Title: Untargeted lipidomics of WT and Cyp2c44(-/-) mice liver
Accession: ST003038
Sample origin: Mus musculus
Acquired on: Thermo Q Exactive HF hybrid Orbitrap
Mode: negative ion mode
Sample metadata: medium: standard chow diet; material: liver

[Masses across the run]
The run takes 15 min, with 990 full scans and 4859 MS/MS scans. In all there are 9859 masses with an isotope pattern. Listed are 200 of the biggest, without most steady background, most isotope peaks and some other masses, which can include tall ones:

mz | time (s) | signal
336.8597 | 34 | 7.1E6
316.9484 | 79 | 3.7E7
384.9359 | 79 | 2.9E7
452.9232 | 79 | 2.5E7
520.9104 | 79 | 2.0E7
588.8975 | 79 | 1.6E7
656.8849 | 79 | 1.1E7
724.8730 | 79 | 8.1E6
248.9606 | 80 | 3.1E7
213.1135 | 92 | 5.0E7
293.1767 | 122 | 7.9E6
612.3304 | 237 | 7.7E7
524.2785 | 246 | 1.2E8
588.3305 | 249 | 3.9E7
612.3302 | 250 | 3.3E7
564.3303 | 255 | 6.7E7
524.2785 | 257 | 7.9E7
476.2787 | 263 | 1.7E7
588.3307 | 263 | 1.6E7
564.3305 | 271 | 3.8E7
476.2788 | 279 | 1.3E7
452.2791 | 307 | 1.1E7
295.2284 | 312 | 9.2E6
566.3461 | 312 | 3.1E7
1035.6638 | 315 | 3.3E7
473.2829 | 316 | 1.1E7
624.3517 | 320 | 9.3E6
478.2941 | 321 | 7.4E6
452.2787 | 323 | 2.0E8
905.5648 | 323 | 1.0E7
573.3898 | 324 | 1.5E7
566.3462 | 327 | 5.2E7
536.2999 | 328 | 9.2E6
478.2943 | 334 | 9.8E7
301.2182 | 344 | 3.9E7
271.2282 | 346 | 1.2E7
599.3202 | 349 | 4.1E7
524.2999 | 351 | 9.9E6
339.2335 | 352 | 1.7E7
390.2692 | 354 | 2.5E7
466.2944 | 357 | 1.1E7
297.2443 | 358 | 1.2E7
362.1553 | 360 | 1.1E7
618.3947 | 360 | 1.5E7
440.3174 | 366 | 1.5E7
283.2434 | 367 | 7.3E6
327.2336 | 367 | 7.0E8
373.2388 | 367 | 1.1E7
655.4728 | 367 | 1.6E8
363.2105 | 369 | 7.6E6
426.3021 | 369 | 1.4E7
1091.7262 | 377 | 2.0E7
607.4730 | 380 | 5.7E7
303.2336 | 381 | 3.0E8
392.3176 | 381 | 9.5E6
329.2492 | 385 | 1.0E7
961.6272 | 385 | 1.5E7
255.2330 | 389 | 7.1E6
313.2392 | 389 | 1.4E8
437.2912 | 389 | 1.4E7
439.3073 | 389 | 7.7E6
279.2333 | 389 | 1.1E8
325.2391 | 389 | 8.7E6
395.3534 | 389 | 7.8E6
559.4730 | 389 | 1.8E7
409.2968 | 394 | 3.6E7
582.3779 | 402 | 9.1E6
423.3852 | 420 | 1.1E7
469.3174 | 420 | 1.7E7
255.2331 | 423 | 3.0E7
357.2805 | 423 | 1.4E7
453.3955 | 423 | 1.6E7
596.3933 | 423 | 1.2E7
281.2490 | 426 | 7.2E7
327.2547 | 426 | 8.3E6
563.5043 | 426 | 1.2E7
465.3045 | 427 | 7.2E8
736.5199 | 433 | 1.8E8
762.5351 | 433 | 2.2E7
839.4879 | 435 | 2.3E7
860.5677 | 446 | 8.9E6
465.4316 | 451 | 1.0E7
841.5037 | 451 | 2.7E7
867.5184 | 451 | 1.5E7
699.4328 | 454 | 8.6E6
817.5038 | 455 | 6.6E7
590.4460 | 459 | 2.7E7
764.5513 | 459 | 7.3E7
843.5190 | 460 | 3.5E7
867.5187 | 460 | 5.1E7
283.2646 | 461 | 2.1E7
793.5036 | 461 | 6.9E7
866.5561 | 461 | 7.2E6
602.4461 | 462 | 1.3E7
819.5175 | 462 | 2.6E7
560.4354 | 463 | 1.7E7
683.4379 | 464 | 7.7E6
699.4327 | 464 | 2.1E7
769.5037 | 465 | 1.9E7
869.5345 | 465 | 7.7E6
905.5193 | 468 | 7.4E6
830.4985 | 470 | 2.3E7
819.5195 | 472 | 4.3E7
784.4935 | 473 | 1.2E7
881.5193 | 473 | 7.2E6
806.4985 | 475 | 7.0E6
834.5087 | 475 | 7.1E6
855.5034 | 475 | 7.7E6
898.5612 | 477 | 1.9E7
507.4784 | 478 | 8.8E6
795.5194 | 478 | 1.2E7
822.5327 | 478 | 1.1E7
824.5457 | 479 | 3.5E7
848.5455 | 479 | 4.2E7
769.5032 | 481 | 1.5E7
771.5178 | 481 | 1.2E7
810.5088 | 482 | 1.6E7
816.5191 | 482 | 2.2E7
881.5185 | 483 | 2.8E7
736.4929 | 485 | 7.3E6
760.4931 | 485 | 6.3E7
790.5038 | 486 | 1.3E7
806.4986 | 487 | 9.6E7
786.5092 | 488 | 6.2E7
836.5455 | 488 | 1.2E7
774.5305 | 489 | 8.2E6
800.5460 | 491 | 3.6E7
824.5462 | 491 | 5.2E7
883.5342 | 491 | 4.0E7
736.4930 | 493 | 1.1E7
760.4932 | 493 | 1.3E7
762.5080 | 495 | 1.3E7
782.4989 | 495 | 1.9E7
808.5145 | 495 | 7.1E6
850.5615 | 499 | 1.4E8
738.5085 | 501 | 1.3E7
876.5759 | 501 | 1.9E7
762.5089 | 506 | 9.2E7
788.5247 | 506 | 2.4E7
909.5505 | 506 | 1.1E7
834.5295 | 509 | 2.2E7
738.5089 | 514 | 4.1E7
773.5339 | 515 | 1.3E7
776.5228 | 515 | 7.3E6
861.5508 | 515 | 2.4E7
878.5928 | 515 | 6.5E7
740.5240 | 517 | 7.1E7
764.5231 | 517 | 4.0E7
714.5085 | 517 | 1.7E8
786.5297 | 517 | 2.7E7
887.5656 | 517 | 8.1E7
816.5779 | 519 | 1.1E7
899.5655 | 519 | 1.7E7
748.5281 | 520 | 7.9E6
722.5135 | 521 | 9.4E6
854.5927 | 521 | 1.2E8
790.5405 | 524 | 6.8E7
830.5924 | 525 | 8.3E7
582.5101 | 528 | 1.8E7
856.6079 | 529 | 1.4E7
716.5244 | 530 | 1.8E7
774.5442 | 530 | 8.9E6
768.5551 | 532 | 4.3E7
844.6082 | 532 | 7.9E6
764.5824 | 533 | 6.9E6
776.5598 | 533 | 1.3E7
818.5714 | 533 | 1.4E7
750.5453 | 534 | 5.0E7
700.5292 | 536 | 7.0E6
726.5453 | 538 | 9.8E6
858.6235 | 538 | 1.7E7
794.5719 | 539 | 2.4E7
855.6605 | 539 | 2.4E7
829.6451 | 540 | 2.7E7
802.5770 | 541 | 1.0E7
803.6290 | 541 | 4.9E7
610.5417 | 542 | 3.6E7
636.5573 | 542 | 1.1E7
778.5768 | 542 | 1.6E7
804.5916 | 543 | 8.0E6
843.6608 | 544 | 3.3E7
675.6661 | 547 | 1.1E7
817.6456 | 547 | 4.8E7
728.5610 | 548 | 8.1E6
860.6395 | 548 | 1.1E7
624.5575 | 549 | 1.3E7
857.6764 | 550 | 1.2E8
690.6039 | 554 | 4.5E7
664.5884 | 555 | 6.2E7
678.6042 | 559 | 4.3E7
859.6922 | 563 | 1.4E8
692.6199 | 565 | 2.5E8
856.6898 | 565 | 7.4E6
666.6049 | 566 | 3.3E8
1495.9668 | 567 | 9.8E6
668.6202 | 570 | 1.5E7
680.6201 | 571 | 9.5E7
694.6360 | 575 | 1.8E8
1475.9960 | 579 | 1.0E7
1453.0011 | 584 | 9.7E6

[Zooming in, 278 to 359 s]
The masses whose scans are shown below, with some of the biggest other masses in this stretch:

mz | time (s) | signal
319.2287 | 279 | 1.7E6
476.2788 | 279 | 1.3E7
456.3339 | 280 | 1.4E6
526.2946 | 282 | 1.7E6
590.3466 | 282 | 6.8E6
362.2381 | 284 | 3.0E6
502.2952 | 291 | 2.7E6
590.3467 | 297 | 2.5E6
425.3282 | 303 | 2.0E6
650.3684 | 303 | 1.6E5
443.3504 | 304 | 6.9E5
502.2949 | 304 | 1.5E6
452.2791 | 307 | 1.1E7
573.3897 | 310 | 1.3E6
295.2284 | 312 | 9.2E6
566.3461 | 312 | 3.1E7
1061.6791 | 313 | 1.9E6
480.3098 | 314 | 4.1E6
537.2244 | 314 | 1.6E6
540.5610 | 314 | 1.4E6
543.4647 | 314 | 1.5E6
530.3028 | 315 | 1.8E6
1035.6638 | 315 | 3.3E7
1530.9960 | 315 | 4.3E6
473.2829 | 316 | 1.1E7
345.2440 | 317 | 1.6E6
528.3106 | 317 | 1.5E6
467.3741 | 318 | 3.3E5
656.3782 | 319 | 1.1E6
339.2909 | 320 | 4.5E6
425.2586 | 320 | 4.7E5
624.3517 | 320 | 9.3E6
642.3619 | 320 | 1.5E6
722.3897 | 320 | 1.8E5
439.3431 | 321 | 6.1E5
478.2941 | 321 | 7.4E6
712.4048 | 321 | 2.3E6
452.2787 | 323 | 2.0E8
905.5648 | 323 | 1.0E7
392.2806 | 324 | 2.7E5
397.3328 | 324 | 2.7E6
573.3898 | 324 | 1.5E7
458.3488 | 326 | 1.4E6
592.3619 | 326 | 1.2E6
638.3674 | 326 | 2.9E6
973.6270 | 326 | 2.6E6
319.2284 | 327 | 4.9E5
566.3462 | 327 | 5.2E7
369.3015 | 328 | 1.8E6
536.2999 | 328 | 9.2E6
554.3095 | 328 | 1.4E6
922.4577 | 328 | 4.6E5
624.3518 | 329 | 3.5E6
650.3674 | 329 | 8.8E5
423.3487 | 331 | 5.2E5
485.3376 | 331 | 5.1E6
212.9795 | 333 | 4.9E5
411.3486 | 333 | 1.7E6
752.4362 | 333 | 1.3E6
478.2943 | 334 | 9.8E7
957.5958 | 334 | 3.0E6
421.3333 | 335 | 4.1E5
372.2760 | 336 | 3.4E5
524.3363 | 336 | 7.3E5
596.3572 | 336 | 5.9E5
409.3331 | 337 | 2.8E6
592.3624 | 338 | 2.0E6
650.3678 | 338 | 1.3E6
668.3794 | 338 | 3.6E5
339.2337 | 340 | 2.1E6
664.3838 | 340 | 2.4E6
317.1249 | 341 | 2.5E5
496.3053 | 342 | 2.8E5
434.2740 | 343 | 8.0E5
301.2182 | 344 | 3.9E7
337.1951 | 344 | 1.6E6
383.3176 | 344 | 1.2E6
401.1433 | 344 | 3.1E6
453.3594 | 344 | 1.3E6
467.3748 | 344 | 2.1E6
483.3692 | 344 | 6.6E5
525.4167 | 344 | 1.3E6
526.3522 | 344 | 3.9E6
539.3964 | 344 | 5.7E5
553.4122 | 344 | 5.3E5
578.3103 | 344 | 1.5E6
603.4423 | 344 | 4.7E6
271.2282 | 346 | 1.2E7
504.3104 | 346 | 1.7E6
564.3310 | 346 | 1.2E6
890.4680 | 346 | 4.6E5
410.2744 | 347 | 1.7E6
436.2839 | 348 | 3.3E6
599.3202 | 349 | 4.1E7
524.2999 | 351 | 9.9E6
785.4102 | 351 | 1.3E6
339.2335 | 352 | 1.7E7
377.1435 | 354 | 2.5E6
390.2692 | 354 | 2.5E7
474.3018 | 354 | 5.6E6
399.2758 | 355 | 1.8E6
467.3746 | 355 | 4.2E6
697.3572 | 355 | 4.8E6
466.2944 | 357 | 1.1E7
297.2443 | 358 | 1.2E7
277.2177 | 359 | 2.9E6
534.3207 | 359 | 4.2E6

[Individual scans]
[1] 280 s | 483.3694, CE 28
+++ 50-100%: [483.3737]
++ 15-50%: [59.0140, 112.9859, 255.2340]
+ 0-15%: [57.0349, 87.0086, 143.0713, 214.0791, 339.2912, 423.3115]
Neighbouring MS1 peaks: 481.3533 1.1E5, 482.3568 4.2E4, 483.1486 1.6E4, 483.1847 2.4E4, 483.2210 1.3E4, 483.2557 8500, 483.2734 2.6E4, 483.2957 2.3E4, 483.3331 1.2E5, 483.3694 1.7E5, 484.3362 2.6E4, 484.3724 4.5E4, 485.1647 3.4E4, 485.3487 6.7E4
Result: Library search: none. No confident formula. Low-mass fragments fit 143.0713 C7H11O3-, 87.0086 C3H3O3-, 59.0140 C2H3O2-, 57.0349 C3H5O-. The spectrum may be mixed.

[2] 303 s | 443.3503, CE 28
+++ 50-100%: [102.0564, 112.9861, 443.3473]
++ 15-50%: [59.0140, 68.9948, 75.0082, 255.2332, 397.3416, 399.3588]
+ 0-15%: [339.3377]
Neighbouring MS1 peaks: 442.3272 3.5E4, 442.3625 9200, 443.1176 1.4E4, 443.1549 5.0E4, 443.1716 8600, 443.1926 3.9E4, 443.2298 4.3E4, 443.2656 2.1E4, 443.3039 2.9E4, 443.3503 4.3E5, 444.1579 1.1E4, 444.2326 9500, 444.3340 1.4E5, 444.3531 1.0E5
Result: [M+HCOO]- of C23H46N2O3; a weak lead is pendecamaine, CCCCCCCCCCCCCCCC(=O)NCCC[N+](C)(C)CC(=O)[O-] or something close to it. Estimated probability 0.59.
Annotated peaks: 443.3473 C24H47N2O5- (precursor); 399.3588 C23H47N2O3- (loss of CO2); 339.3377 C21H43N2O-; 255.2332 C16H31O2-; 102.0564 C4H8NO2-; 75.0082 C2H3O3-; 59.0140 C2H3O2-

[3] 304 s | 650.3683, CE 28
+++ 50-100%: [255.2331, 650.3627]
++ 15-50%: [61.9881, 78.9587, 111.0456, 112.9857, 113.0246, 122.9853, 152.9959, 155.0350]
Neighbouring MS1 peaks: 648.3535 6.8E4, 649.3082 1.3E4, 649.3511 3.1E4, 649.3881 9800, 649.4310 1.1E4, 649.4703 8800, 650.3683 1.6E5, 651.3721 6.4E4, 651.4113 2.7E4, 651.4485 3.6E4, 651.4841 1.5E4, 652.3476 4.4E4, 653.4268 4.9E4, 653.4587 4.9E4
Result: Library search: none. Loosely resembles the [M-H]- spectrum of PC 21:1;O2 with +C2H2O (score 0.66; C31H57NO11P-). No confident formula. Low-mass fragments fit 113.0246 C5H5O3-, 111.0456 C6H7O2-. Possible markers: 113.0246 (hexuronic acid or hexose fragment).

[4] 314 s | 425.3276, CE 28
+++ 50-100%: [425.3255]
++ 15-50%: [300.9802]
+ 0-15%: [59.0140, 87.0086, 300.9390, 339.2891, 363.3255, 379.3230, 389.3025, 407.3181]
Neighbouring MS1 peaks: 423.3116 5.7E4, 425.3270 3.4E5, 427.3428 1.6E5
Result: Best ion formula, uncertain: C25H45O5-. This scan alone may not settle the call.

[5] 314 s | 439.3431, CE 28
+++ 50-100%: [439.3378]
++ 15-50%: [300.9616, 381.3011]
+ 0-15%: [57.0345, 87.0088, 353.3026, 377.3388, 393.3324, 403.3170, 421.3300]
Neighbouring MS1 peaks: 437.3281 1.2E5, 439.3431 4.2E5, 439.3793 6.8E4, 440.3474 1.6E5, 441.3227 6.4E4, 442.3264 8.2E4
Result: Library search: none. No confident formula. Low-mass fragments fit 87.0088 C3H3O3-, 57.0345 C3H5O-.

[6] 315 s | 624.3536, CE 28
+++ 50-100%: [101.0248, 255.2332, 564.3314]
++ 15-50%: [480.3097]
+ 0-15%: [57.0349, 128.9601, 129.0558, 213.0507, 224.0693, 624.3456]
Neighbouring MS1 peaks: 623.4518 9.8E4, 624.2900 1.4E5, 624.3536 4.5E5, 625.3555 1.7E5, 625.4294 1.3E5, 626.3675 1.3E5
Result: A weak lead: PC 20:1;O, C28H54NO9P, [M+HCOO]-. Estimated probability 0.61.
Annotated peaks: 624.3456 C29H55NO11P- (precursor); 564.3314 C27H51NO9P- (loss of C2H4O2); 480.3097 C23H47NO7P-; 255.2332 C16H31O2-; 224.0693 C7H15NO5P-; 129.0558 C6H9O3-; 101.0248 C4H5O3-; 57.0349 C3H5O-

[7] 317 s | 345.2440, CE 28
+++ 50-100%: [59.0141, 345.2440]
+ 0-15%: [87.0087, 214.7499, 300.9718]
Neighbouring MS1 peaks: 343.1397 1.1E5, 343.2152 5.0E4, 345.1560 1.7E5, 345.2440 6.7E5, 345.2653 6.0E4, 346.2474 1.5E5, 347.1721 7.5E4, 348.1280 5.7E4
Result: Best ion formula, uncertain: C22H33O3-. Estimated probability 0.56.
Annotated peaks: 345.2440 C22H33O3- (precursor); 59.0141 C2H3O2-

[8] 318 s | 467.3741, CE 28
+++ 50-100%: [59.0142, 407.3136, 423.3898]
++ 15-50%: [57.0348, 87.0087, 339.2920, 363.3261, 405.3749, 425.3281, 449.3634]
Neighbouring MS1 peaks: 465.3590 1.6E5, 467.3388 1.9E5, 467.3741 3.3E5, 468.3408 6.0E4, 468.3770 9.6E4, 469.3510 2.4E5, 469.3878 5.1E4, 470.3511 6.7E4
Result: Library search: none. No confident formula. Losses from the precursor: H2O to 449.3634, C3H6 to 425.3281. Low-mass fragments fit 87.0087 C3H3O3-, 59.0142 C2H3O2-, 57.0348 C3H5O-.

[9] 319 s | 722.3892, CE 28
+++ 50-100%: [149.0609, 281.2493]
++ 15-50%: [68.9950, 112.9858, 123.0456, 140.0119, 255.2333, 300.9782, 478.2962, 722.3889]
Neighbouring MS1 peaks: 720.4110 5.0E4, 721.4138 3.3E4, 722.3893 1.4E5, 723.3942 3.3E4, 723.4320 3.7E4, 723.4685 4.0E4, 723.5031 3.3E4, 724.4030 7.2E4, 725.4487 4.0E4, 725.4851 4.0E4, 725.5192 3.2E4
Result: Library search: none. No confident formula. Low-mass fragments fit 123.0456 C7H7O2-.

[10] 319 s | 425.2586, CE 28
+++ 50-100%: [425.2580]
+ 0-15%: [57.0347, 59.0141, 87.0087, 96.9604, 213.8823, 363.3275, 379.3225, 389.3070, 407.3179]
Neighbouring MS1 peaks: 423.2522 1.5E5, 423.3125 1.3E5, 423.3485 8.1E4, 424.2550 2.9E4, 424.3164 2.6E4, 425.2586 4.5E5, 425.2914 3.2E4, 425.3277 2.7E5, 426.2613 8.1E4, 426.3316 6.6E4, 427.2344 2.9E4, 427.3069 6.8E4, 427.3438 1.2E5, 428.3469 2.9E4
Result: Likely formula C20H42O7S ([M-H]-, ion C20H41O7S-). Estimated probability 0.77.
Annotated peaks: 425.2580 C20H41O7S- (precursor); 96.9604 HO4S-; 87.0087 C3H3O3-; 59.0141 C2H3O2-; 57.0347 C3H5O-
Possible structures for C20H42O7S [M-H]- (probability): 2-[2-(2-tetradecoxyethoxy)ethoxy]ethyl hydrogen sulfate, CCCCCCCCCCCCCCOCCOCCOCCOS(=O)(=O)O, p=0.44; none of these, p=0.56

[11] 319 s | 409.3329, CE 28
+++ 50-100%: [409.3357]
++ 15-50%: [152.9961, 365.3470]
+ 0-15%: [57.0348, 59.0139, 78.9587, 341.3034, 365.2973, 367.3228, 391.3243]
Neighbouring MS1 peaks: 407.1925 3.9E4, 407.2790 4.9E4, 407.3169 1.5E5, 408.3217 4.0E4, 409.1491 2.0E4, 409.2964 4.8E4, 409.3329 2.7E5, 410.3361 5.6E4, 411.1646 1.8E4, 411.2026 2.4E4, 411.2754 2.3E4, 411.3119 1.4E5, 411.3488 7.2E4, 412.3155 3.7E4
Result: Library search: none. No confident formula. Losses from the precursor: C2H2O to 367.3228. Low-mass fragments fit 59.0139 C2H3O2-, 57.0348 C3H5O-.

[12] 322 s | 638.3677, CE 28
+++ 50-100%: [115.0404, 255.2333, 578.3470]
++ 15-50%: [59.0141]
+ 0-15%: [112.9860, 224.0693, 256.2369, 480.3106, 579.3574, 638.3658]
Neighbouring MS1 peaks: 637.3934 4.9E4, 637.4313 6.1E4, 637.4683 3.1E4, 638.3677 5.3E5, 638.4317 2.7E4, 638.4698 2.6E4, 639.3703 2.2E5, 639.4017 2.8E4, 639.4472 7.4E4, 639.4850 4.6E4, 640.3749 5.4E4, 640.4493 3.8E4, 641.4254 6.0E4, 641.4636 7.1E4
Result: Best ion formula, uncertain: C30H57NO11P-. Estimated probability 0.82. Class: Glycerophospholipids.
Annotated peaks: 638.3658 C30H57NO11P- (precursor); 578.3470 C28H53NO9P- (loss of C2H4O2); 480.3106 C23H47NO7P-; 255.2333 C16H31O2-; 224.0693 C7H15NO5P-; 115.0404 C5H7O3-; 59.0141 C2H3O2-

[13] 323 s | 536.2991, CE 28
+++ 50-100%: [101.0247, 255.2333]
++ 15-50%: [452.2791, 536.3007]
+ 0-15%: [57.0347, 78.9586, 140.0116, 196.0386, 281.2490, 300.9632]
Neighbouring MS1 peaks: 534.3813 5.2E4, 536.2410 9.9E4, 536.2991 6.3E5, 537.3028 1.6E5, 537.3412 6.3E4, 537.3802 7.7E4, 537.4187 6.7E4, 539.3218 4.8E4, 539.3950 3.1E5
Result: Likely the lipid PE 20:1;O (C25H48NO9P, [M-H]-). Estimated probability 0.78.
Annotated peaks: 536.3007 C25H47NO9P- (precursor); 452.2791 C21H43NO7P- (loss of C4H4O2); 281.2490 C18H33O2-; 255.2333 C16H31O2-; 196.0386 C5H11NO5P-; 101.0247 C4H5O3-

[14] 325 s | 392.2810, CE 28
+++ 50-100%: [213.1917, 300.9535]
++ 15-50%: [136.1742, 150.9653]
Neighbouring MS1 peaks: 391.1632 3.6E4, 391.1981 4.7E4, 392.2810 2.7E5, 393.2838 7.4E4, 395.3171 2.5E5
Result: Best ion formula, uncertain: C23H38NO4-. Some main peaks are unassigned, so the spectrum may be mixed.

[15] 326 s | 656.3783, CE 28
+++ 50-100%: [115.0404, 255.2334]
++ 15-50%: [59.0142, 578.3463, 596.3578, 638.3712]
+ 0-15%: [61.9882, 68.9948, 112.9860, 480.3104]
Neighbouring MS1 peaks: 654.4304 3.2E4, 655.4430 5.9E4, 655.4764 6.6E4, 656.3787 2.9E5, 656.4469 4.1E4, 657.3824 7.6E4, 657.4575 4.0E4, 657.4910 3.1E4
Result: Best ion formula, uncertain: C30H59NO12P-. Another ion of the same compound would help confirm this. Estimated probability 0.56.
Annotated peaks: 596.3578 C28H55NO10P- (loss of C2H4O2); 578.3463 C28H53NO9P- (loss of C2H6O3); 480.3104 C23H47NO7P-; 255.2334 C16H31O2-; 115.0404 C5H7O3-; 59.0142 C2H3O2-

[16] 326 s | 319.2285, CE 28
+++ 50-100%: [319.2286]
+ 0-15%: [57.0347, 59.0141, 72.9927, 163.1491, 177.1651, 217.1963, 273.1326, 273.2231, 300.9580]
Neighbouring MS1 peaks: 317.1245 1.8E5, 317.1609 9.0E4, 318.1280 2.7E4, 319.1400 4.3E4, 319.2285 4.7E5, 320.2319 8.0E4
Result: The ion is C20H31O3-. Estimated probability 1.00.
Annotated peaks: 319.2286 C20H31O3- (precursor); 273.2231 C19H29O- (loss of CH2O2); 217.1963 C16H25-; 177.1651 C13H21-; 163.1491 C12H19-; 72.9927 C2HO3-; 59.0141 C2H3O2-; 57.0347 C3H5O-

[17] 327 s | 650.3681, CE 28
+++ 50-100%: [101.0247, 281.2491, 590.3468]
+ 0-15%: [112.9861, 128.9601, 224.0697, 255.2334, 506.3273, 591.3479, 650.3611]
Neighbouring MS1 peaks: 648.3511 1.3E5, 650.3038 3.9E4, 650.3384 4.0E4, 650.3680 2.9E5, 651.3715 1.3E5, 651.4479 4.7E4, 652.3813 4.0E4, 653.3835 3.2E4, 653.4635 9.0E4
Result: A weak lead: PC 22:2;O, C30H56NO9P, [M+HCOO]-. Estimated probability 0.69.
Annotated peaks: 650.3611 C31H57NO11P- (precursor); 590.3468 C29H53NO9P- (loss of C2H4O2); 506.3273 C25H49NO7P-; 281.2491 C18H33O2-; 255.2334 C16H31O2-; 224.0697 C7H15NO5P-; 101.0247 C4H5O3-

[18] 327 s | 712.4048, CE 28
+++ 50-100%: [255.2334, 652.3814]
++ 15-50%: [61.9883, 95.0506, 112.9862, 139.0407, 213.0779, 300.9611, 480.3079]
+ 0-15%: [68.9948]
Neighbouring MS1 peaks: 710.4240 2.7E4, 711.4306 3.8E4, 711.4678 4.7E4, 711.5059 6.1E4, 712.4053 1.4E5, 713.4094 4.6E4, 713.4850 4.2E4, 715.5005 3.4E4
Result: Best ion formula, uncertain: C33H63NO13P-. Estimated probability 0.75.
Annotated peaks: 652.3814 C31H59NO11P- (loss of C2H4O2); 300.9611 C6H6O12P-; 255.2334 C16H31O2-; 213.0779 C10H13O5-; 139.0407 C7H7O3-; 95.0506 C6H7O-

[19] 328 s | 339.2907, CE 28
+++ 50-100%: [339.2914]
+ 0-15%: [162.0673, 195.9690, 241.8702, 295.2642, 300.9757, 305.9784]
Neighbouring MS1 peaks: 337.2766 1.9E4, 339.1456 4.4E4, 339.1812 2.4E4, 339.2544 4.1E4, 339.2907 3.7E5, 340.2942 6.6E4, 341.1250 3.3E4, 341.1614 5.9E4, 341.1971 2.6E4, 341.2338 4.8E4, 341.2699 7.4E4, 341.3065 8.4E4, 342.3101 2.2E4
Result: Best ion formula, uncertain: C21H39O3-.

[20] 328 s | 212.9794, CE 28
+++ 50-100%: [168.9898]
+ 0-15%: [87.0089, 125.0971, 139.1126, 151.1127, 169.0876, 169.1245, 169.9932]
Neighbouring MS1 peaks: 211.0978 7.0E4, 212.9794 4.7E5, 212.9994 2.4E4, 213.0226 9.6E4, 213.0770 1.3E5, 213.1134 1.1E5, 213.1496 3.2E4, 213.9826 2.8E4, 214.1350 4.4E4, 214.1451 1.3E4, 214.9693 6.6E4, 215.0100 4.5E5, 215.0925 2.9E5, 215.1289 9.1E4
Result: [M-H]- of C4HF7O2; probably PFBA, O=C(O)C(F)(F)C(F)(F)C(F)(F)F or a near isomer. Estimated probability 0.85. Class: Alkyl halides.
Annotated peaks: 168.9898 C3F7- (loss of CO2)
Possible structures for C4HF7O2 [M-H]- (probability): PFBA, O=C(O)C(F)(F)C(F)(F)C(F)(F)F, p=0.49; none of these, p=0.51

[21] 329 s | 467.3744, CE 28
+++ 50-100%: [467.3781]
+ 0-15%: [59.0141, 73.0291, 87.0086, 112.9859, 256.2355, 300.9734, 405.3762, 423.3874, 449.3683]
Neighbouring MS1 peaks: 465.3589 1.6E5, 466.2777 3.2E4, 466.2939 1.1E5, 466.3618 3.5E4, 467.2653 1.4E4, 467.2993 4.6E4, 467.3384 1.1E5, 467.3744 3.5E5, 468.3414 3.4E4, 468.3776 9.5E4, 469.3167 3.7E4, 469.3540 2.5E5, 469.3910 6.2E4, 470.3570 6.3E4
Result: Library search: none. No confident formula. Low-mass fragments fit 87.0086 C3H3O3-, 73.0291 C3H5O2-, 59.0141 C2H3O2-.

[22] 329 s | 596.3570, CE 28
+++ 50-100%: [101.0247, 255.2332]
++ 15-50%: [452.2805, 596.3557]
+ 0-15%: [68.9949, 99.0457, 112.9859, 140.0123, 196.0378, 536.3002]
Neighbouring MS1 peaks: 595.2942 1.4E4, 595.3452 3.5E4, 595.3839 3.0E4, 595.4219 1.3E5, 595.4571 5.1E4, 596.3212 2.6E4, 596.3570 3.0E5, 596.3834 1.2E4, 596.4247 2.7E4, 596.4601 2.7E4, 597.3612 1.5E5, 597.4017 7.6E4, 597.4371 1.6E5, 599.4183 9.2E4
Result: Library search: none. No confident formula. Low-mass fragments fit 101.0247 C4H5O3-, 99.0457 C5H7O2-.

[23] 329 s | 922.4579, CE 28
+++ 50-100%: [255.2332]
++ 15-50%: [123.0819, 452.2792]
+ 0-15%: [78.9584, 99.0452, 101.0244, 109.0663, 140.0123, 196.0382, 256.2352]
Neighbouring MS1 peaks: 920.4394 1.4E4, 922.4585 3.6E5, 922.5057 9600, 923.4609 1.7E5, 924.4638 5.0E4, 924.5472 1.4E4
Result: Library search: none. No confident formula. Low-mass fragments fit 123.0819 C8H11O-, 109.0663 C7H9O-, 101.0244 C4H5O3-, 99.0452 C5H7O2-.

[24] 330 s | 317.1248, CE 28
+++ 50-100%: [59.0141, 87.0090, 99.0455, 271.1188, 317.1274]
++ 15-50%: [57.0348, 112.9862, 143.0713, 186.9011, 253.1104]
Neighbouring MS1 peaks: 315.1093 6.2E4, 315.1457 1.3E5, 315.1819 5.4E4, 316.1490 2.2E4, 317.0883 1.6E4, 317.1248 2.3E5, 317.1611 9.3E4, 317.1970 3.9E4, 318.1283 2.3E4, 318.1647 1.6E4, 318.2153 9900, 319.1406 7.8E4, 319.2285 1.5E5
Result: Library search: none. Candidate ion formulas, none certain: C14H21O8- 0.91. Assuming C14H21O8-: assigned ions: 271.1188 C13H19O6-, 143.0713 C7H11O3-, 99.0455 C5H7O2-, 87.0090 C3H3O3-, 59.0141 C2H3O2-, 57.0348 C3H5O-. Losses from the precursor: CH2O2 to 271.1188.

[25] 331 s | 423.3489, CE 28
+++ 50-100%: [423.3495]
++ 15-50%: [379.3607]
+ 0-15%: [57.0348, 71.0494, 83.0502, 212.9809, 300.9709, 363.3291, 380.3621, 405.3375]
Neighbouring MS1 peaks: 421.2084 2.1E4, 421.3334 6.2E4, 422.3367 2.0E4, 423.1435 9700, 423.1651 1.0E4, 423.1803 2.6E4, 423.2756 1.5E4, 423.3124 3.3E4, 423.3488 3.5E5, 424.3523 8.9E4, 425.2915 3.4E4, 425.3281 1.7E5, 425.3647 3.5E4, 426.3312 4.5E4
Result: The ion is C26H47O4-. This scan alone may not settle the call.

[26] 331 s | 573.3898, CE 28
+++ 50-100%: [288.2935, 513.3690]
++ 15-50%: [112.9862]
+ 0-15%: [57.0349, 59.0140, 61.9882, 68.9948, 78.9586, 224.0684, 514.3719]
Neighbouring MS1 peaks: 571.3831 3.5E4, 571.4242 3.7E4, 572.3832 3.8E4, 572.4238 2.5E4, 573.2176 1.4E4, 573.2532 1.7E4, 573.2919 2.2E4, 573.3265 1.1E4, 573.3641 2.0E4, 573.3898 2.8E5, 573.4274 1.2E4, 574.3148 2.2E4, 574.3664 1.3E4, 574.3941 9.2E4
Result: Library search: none. No confident formula. Losses from the precursor: C2H4O2 to 513.3690. Low-mass fragments fit 59.0140 C2H3O2-, 57.0349 C3H5O-.

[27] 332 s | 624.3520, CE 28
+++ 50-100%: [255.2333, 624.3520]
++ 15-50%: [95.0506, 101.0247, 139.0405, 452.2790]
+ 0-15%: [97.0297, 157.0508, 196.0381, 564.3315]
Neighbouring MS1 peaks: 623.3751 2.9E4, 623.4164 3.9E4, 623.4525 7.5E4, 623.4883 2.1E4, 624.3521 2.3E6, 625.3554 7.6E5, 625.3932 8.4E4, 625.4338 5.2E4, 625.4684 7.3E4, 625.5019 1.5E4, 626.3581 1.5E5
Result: A weak lead: PC 20:1;O, C28H54NO9P, [M+HCOO]-. This scan alone may not settle the call. Estimated probability 0.56.
Annotated peaks: 624.3520 C29H55NO11P- (precursor); 564.3315 C27H51NO9P- (loss of C2H4O2); 452.2790 C21H43NO7P-; 255.2333 C16H31O2-; 196.0381 C5H11NO5P-; 157.0508 C7H9O4-; 139.0405 C7H7O3-; 101.0247 C4H5O3-; 97.0297 C5H5O2-; 95.0506 C6H7O-

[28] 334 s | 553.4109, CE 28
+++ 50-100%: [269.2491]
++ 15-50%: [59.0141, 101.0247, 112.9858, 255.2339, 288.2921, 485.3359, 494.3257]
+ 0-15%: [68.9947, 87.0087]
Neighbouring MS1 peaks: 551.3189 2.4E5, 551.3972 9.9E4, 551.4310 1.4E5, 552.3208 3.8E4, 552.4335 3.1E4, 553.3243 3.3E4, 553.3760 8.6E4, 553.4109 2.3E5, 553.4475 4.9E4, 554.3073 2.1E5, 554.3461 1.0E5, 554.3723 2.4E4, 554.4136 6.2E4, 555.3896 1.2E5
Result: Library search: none. No confident formula. Low-mass fragments fit 101.0247 C4H5O3-, 87.0087 C3H3O3-, 59.0141 C2H3O2-.

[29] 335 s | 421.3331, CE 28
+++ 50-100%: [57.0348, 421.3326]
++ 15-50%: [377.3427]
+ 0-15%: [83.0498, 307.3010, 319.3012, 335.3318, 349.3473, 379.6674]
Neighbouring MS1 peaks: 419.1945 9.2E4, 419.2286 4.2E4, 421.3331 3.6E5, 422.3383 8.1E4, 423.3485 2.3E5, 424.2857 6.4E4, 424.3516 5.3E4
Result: Likely formula C26H46O4 ([M-H]-, ion C26H45O4-). Estimated probability 0.97.
Annotated peaks: 421.3326 C26H45O4- (precursor); 377.3427 C25H45O2- (loss of CO2); 349.3473 C24H45O- (loss of C2O3); 335.3318 C23H43O- (loss of C3H2O3); 319.3012 C22H39O-; 307.3010 C21H39O-; 57.0348 C3H5O-

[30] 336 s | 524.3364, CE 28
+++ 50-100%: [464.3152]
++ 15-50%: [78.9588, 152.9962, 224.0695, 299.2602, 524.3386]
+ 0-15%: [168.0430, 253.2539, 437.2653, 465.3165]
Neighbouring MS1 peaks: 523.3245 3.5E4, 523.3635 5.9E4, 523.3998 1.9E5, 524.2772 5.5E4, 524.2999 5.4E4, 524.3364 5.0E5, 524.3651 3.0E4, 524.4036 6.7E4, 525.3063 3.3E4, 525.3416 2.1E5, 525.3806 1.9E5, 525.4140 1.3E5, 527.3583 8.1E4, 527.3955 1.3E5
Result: The ion is C25H51NO8P-. Estimated probability 0.99. Class: Glycerophospholipids.
Annotated peaks: 524.3386 C25H51NO8P- (precursor); 464.3152 C23H47NO6P- (loss of C2H4O2); 299.2602 C18H35O3-; 253.2539 C17H33O-; 224.0695 C7H15NO5P-; 168.0430 C4H11NO4P-; 152.9962 C3H6O5P-; 78.9588 O3P-

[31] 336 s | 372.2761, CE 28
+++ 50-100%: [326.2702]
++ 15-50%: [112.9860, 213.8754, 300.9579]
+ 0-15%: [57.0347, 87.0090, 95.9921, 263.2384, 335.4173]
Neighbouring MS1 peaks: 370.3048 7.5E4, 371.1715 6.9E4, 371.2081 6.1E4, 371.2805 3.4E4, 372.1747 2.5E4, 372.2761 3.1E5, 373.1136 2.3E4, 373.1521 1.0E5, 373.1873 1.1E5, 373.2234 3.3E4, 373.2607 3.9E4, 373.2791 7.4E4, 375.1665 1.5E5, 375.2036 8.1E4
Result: The ion is C20H38NO5-. Estimated probability 0.94.
Annotated peaks: 326.2702 C19H36NO3- (loss of CH2O2); 263.2384 C18H31O-; 87.0090 C3H3O3-; 57.0347 C3H5O-

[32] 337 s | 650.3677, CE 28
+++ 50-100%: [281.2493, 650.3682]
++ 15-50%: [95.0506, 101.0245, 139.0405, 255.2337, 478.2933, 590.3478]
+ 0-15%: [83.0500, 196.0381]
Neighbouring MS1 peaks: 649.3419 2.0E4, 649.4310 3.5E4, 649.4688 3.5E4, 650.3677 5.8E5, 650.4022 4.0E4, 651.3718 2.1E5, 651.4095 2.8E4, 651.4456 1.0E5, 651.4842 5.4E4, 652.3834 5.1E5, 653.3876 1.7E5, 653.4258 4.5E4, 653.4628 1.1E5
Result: The ion is C31H57NO11P-. Estimated probability 0.96. Class: Glycerophospholipids.
Annotated peaks: 650.3682 C31H57NO11P- (precursor); 590.3478 C29H53NO9P- (loss of C2H4O2); 478.2933 C23H45NO7P-; 281.2493 C18H33O2-; 255.2337 C16H31O2-; 196.0381 C5H11NO5P-; 139.0405 C7H7O3-; 101.0245 C4H5O3-; 95.0506 C6H7O-; 83.0500 C5H7O-

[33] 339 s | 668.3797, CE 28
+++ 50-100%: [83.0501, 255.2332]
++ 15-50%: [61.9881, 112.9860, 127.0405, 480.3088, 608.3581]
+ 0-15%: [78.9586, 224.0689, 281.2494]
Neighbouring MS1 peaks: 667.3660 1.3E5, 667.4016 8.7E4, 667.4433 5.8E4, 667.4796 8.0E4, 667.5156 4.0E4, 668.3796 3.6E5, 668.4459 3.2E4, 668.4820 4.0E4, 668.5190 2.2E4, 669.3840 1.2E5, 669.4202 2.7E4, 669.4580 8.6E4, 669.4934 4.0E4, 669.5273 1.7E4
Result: The ion is C31H59NO12P-. Estimated probability 0.99. Class: Glycerophospholipids.
Annotated peaks: 608.3581 C29H55NO10P- (loss of C2H4O2); 480.3088 C23H47NO7P-; 281.2494 C18H33O2-; 255.2332 C16H31O2-; 224.0689 C7H15NO5P-; 127.0405 C6H7O3-; 83.0501 C5H7O-; 78.9586 O3P-

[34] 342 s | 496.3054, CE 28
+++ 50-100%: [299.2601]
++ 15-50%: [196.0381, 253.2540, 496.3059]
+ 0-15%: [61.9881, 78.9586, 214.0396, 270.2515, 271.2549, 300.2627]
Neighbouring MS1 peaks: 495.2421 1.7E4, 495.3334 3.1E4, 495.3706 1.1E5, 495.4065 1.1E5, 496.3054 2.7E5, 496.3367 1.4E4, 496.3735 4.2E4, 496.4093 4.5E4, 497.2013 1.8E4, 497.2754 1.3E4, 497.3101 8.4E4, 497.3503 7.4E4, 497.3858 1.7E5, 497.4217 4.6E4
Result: The ion is C23H47NO8P-. Estimated probability 0.95. Class: Glycerophospholipids.
Annotated peaks: 496.3059 C23H47NO8P- (precursor); 299.2601 C18H35O3-; 253.2540 C17H33O-; 196.0381 C5H11NO5P-; 78.9586 O3P-

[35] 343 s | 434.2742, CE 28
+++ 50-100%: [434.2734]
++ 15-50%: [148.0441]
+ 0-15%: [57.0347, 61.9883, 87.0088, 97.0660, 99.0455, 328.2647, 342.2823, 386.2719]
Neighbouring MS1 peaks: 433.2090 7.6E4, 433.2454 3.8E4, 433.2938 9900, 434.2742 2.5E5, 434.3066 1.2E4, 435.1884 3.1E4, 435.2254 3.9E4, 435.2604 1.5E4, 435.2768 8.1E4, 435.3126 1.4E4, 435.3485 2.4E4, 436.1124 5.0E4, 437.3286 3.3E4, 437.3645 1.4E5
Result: The ion is C25H40NO3S-. Estimated probability 1.00.
Annotated peaks: 434.2734 C25H40NO3S- (precursor); 386.2719 C24H36NO3- (loss of CH4S); 328.2647 C22H34NO-; 148.0441 C5H10NO2S-; 99.0455 C5H7O2-; 97.0660 C6H9O-; 87.0088 C3H3O3-; 57.0347 C3H5O-

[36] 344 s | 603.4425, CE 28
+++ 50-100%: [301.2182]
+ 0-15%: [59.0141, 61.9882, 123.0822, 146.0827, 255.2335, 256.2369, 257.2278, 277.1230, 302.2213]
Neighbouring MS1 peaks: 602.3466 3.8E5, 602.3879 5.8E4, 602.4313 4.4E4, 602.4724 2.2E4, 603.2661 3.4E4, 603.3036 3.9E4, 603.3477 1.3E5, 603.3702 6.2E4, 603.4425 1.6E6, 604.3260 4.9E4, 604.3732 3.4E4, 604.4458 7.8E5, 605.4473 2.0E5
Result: The ion is C40H59O4-. Estimated probability 0.99. Class: Fatty Acyls.
Annotated peaks: 301.2182 C20H29O2-; 277.1230 C19H17O2-; 257.2278 C19H29-; 255.2335 C16H31O2-; 59.0141 C2H3O2-

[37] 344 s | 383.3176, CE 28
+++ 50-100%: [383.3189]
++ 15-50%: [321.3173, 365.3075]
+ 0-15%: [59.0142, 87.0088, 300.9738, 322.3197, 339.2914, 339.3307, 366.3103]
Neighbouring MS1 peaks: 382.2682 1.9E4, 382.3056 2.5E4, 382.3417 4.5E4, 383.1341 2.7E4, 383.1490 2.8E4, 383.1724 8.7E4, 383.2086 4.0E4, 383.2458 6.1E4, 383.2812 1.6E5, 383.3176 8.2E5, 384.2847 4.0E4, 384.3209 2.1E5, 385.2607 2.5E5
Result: Likely formula C23H44O4 ([M-H]-, ion C23H43O4-). Estimated probability 0.96. Class: Fatty Acyls.
Annotated peaks: 383.3189 C23H43O4- (precursor); 365.3075 C23H41O3- (loss of H2O); 339.2914 C21H39O3- (loss of C2H4O); 321.3173 C22H41O- (loss of CH2O3); 87.0088 C3H3O3-; 59.0142 C2H3O2-

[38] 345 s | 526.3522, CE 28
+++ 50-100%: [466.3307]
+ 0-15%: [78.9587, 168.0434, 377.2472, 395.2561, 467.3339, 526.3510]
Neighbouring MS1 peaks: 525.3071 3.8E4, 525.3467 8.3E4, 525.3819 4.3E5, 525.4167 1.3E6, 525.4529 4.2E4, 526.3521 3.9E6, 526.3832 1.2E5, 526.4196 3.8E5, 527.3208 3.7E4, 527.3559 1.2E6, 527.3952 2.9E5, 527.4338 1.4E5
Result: The ion is C25H53NO8P-. Estimated probability 0.99. Class: Glycerophospholipids.
Annotated peaks: 526.3510 C25H53NO8P- (precursor); 466.3307 C23H49NO6P- (loss of C2H4O2); 377.2472 C19H38O5P-; 168.0434 C4H11NO4P-; 78.9587 O3P-

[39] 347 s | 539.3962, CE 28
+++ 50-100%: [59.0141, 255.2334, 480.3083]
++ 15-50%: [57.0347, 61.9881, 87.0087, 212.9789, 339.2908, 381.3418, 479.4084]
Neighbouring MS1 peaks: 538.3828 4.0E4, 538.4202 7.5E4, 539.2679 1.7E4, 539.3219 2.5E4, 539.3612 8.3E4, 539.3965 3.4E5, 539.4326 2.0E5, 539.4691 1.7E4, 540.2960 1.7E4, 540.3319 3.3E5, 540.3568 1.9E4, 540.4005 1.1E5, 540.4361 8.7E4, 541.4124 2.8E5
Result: The ion is C31H55O7-. Another ion of the same compound would help confirm this. Estimated probability 0.97.
Annotated peaks: 339.2908 C21H39O3-; 255.2334 C16H31O2-; 87.0087 C3H3O3-; 59.0141 C2H3O2-; 57.0347 C3H5O-

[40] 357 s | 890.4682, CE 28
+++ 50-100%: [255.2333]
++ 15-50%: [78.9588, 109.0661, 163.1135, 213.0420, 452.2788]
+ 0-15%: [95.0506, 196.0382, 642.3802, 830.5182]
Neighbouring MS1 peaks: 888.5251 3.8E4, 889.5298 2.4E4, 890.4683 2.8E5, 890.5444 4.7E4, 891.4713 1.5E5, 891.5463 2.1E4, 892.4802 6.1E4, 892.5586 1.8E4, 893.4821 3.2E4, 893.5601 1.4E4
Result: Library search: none. No confident formula. Low-mass fragments fit 163.1135 C11H15O-, 109.0661 C7H9O-, 95.0506 C6H7O-.

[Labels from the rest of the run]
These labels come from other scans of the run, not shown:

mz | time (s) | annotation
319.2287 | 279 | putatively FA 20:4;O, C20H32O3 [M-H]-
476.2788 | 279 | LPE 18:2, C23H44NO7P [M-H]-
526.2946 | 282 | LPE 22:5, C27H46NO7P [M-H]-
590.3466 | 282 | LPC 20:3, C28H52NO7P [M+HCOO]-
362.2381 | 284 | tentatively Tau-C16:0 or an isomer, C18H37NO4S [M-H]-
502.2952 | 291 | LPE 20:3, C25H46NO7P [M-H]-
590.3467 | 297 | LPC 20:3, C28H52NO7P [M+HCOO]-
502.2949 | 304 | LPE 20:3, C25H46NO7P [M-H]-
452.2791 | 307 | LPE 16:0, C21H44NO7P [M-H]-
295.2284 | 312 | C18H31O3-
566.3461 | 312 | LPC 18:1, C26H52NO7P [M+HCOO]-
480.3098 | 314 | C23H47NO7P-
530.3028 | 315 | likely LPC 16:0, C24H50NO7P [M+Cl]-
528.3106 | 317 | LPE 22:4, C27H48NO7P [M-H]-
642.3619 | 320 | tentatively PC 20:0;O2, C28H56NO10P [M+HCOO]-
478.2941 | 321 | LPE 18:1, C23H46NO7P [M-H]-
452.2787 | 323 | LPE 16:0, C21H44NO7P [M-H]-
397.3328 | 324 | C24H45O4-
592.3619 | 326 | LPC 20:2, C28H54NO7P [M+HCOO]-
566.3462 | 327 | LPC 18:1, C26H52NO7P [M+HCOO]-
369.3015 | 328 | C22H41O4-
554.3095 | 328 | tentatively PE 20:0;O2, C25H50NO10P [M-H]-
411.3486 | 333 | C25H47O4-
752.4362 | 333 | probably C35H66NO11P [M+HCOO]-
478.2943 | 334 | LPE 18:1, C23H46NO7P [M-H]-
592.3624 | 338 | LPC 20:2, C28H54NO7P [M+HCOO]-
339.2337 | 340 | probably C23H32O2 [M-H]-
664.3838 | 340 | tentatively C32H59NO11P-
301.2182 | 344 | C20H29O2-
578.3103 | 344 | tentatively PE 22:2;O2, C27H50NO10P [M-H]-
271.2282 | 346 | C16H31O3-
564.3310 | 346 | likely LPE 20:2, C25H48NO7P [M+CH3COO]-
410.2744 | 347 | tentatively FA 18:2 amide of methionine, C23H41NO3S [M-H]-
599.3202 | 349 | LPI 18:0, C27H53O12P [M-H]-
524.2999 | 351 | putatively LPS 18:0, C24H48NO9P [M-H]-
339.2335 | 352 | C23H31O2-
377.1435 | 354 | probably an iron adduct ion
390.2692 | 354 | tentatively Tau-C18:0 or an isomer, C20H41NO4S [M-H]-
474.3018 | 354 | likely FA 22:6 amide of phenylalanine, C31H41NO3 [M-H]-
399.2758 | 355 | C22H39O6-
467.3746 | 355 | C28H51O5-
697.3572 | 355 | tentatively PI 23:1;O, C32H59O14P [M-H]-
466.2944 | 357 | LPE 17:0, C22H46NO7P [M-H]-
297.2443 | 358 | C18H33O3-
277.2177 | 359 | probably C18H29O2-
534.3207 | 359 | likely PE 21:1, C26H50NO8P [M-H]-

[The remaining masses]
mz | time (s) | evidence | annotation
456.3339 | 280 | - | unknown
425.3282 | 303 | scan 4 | tentatively C25H45O5-
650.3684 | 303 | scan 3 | unknown
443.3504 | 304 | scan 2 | tentatively pendecamaine or an isomer, C23H46N2O3 [M+HCOO]-, usually a lab contaminant
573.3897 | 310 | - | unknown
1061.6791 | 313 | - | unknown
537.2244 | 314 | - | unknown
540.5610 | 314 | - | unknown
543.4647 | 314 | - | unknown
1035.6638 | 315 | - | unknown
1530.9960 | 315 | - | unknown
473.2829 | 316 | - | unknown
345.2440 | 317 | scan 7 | tentatively C22H33O3-
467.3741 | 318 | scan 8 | unknown
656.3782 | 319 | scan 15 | tentatively C30H59NO12P-
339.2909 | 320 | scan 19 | tentatively C21H39O3-
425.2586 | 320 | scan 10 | probably C20H42O7S [M-H]-
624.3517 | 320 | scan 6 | tentatively PC 20:1;O, C28H54NO9P [M+HCOO]-
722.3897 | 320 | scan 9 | unknown
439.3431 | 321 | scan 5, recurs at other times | unknown (perhaps background, or a peak's tail)
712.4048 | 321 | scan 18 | tentatively C33H63NO13P-
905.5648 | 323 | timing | probably [2M-H]- of the molecule that gives 452.2787 (LPE 16:0)
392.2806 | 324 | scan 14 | tentatively C23H38NO4- (the spectrum may be mixed)
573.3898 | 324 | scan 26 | unknown
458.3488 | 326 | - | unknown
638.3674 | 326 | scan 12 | tentatively C30H57NO11P-
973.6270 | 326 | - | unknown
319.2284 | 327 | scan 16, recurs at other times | C20H31O3- (perhaps background, or a peak's tail)
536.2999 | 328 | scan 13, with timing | likely PE 20:1;O, C25H48NO9P [M-H]-, though it may just be [M-H-H2O]- of the molecule that gives 554.3095 (tentatively PE 20:0;O2)
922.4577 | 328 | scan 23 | unknown
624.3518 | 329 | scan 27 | tentatively PC 20:1;O, C28H54NO9P [M+HCOO]-
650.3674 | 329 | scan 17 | tentatively PC 22:2;O, C30H56NO9P [M+HCOO]-
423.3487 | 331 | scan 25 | probably C26H47O4-
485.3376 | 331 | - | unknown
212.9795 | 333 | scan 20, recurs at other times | likely PFBA or an isomer, C4HF7O2 [M-H]-, usually a lab contaminant (perhaps background, or a peak's tail)
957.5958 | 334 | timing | probably [2M-H]- of the molecule that gives 478.2943 (LPE 18:1)
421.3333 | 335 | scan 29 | probably C26H46O4 [M-H]-
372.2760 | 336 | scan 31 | C20H38NO5-
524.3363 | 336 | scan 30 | C25H51NO8P-
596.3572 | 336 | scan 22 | unknown
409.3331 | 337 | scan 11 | unknown
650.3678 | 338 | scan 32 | C31H57NO11P-
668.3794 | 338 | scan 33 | C31H59NO12P-
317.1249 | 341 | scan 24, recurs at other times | unknown (perhaps background, or a peak's tail)
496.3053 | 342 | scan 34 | C23H47NO8P-
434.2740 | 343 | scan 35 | C25H40NO3S-
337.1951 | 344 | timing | probably [M+Cl]- of the molecule that gives 301.2182 (C20H30O2)
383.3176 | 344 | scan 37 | probably C23H44O4 [M-H]-
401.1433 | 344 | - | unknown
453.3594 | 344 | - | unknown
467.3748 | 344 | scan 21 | unknown
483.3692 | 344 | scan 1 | unknown
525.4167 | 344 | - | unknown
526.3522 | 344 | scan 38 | C25H53NO8P-
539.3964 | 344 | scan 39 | probably C31H55O7-
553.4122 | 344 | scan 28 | unknown
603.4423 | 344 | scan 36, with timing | probably [2M-H]- of the molecule that gives 301.2182 (C20H30O2)
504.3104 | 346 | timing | probably [M-H]- of the molecule that gives 564.3310 (likely LPE 20:2)
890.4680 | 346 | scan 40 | unknown
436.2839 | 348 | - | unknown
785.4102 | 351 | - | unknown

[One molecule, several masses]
- At 323 s, 2 masses probably come from one molecule, LPE 16:0 (C21H44NO7P): 452.2787 [M-H]- and 905.5648 [2M-H]-.
- At 334 s, 2 masses probably come from one molecule, LPE 18:1 (C23H46NO7P): 478.2943 [M-H]- and 957.5958 [2M-H]-.
- At 344 s, 3 masses probably come from one molecule, C20H30O2: 301.2182 [M-H]-, 337.1951 [M+Cl]- and 603.4423 [2M-H]-.
- At 346 s, 2 masses probably come from one molecule, likely LPE 20:2 (C25H48NO7P): 564.3310 [M+CH3COO]- and 504.3104 [M-H]-.